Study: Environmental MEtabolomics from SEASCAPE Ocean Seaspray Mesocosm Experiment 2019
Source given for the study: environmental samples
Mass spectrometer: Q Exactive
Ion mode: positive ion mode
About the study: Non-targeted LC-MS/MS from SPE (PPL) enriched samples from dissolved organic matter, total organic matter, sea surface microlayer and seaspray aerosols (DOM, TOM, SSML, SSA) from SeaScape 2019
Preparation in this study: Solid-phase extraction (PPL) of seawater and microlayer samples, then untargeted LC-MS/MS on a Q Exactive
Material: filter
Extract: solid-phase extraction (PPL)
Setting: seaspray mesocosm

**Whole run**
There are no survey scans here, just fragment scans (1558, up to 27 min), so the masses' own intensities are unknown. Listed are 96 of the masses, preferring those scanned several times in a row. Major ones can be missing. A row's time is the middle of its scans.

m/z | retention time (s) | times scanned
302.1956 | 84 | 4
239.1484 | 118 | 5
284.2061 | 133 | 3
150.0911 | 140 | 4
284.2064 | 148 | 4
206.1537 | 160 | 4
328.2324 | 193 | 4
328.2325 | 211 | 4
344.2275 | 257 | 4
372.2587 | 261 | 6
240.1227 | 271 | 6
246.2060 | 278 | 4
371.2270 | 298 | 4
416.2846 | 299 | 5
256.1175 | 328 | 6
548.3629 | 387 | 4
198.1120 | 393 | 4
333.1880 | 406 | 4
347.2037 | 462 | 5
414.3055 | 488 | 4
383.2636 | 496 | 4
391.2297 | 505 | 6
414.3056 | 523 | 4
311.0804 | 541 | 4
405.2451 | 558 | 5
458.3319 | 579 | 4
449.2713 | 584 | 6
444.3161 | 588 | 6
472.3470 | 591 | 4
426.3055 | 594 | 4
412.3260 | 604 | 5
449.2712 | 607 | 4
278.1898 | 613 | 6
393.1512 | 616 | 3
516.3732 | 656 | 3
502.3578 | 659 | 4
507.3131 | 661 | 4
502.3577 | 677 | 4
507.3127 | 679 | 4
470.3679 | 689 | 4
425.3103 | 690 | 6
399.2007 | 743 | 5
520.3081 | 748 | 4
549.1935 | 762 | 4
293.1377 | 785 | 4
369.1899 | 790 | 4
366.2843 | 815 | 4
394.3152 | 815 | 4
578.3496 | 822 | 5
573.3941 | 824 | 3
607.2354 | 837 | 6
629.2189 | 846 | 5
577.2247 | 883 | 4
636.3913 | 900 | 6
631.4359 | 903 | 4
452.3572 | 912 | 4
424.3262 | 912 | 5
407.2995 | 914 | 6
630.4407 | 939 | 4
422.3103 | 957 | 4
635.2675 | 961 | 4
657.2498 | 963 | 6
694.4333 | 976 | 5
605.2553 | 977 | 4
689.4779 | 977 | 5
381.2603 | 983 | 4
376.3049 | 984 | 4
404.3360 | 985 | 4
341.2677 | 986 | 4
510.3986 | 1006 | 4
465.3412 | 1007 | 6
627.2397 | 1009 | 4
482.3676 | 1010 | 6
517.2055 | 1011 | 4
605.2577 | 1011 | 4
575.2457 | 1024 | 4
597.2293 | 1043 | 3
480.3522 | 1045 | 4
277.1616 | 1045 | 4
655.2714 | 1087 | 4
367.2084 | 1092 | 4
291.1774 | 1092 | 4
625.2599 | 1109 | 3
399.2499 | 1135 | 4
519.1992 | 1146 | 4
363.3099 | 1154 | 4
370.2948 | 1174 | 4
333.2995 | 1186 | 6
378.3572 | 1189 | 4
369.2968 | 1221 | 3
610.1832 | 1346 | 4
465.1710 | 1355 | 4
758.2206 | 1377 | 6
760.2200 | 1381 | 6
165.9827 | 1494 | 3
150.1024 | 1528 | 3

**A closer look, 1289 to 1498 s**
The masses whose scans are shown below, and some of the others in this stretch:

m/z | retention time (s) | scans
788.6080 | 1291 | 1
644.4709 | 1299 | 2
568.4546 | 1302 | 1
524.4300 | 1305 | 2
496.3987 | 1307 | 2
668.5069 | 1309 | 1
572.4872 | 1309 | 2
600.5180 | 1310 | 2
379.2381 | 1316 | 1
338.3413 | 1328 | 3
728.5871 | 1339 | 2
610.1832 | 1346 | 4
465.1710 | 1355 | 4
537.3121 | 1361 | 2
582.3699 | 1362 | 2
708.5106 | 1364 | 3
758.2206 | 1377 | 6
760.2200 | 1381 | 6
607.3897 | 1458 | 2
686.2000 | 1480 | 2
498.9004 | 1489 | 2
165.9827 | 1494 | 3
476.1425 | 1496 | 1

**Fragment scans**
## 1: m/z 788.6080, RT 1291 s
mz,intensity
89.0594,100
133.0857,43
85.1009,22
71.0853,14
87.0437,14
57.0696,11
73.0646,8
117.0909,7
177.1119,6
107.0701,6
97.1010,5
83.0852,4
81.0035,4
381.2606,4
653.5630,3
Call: Likely formula C40H82O13 ([M+NH4]+, ion C40H86NO13+). (p = 0.96). Class: Organooxygen compounds.
Annotated peaks: 57.0696 = C4H9+; 71.0853 = C5H11+; 73.0646 = C4H9O+; 83.0852 = C6H11+; 85.1009 = C6H13+; 87.0437 = C4H7O2+; 89.0594 = C4H9O2+; 97.1010 = C7H13+; 107.0701 = C4H11O3+; 117.0909 = C6H13O2+; 133.0857 = C6H13O3+; 177.1119 = C8H17O4+

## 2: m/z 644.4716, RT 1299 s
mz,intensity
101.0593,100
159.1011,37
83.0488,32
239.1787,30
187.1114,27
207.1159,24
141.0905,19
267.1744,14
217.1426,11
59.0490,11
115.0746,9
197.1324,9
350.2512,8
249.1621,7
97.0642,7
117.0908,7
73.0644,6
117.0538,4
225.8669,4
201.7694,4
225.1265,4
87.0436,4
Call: Formula candidates: C35H66NO9+, score 0.73. Under C35H66NO9+: assigned product ions: 267.1744 C19H23O+, 249.1621 C19H21+, 239.1787 C18H23+, 217.1426 C11H21O4+, 207.1159 C16H15+, 197.1324 C15H17+, 187.1114 C13H15O+, 159.1011 C8H15O3+, 141.0905 C8H13O2+, 117.0908 C6H13O2+, 115.0746 C6H11O2+, 101.0593 C5H9O2+, 97.0642 C6H9O+, 83.0488 C5H7O+, 73.0644 C4H9O+, 59.0490 C3H7O+. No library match.

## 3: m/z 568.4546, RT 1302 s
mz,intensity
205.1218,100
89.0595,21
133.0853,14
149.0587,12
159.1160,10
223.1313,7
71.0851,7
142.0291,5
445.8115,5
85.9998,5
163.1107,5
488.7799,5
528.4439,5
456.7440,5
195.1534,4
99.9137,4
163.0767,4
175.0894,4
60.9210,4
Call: Small ions: 159.1160 C12H15+, 133.0853 C6H13O3+, 89.0595 C4H9O2+, 71.0851 C5H11+. Formula: undetermined. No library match.

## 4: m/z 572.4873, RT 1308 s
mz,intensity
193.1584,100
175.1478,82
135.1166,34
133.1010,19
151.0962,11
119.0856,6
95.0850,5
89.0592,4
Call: Best ion formula, uncertain: C33H66NO6+. Another ion of the same compound would help confirm this. (p = 0.83).
Annotated peaks: 95.0850 = C7H11+; 119.0856 = C9H11+; 133.1010 = C10H13+; 135.1166 = C10H15+; 151.0962 = C6H15O4+; 175.1478 = C13H19+; 193.1584 = C13H21O+

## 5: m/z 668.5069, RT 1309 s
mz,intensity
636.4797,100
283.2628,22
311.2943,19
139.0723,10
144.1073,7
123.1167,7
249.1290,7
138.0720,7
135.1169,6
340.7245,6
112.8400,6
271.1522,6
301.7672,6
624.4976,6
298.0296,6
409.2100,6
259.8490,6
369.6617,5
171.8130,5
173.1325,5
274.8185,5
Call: Precursor loses CH4O to 636.4797. Small ions: 173.1325 C13H17+, 135.1169 C10H15+, 123.1167 C9H15+. Formula: undetermined. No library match.

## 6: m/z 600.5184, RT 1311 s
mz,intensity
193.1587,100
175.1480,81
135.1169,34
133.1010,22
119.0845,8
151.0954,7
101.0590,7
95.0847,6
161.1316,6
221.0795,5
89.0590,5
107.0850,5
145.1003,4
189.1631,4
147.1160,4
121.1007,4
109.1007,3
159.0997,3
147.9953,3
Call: Formula only (level 4): C35H66O6, [M+NH4]+.
Annotated peaks: 95.0847 = C7H11+; 101.0590 = C5H9O2+; 107.0850 = C8H11+; 119.0845 = C9H11+; 121.1007 = C9H13+; 133.1010 = C10H13+; 135.1169 = C10H15+; 145.1003 = C11H13+; 147.1160 = C11H15+; 151.0954 = C6H15O4+; 161.1316 = C12H17+; 175.1480 = C13H19+; 189.1631 = C14H21+; 193.1587 = C13H21O+

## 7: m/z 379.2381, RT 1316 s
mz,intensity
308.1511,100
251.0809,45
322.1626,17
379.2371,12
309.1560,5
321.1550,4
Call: Likely formula C24H30N2O2 ([M+H]+, ion C24H31N2O2+). (p = 0.97).
Annotated peaks: 251.0809 = C15H11N2O2+ (loss of C9H20); 308.1511 = C19H20N2O2+•; 379.2371 = C24H31N2O2+ precursor
Ranked candidates for C24H30N2O2 [M+H]+: 1,4-bis(pentylamino)anthracene-9,10-dione, CCCCCNc1ccc(NCCCCC)c2c1C(=O)c1ccccc1C2=O, p=0.51; 1,4-bis(3-methylbutylamino)anthracene-9,10-dione, CC(C)CCNc1ccc(NCCC(C)C)c2c1C(=O)c1ccccc1C2=O, p=0.10; not listed, p=0.39

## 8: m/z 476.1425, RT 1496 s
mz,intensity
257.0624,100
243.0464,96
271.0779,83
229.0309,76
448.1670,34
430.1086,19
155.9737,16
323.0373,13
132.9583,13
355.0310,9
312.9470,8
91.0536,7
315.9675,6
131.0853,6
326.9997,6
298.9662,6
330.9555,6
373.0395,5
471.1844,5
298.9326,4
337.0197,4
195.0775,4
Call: Small ions: 131.0853 C10H11+, 91.0536 C7H7+. Formula: undetermined. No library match.

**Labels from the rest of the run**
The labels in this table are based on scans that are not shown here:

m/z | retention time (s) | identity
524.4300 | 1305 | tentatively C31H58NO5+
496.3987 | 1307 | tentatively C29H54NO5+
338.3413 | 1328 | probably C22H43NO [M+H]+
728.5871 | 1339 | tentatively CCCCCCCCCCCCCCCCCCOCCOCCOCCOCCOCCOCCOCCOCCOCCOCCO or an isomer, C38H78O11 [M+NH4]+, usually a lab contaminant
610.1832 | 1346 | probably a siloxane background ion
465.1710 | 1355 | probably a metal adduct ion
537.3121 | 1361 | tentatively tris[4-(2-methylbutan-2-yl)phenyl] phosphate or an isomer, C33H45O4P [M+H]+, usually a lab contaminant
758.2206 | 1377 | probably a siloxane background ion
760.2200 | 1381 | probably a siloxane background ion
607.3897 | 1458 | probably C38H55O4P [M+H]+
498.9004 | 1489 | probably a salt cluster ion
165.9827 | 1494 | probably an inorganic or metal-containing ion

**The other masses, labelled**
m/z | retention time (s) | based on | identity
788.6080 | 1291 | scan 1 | probably C40H82O13 [M+NH4]+, in a PEG-type series, so probably a contaminant
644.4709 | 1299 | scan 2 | unlabelled
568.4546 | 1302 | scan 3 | unlabelled
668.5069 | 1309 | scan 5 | unlabelled
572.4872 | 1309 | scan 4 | tentatively C33H66NO6+
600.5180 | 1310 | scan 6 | probably C35H66O6 [M+NH4]+
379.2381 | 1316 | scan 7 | probably C24H30N2O2 [M+H]+
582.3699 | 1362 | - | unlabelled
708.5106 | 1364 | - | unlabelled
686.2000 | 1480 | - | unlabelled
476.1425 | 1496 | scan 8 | unlabelled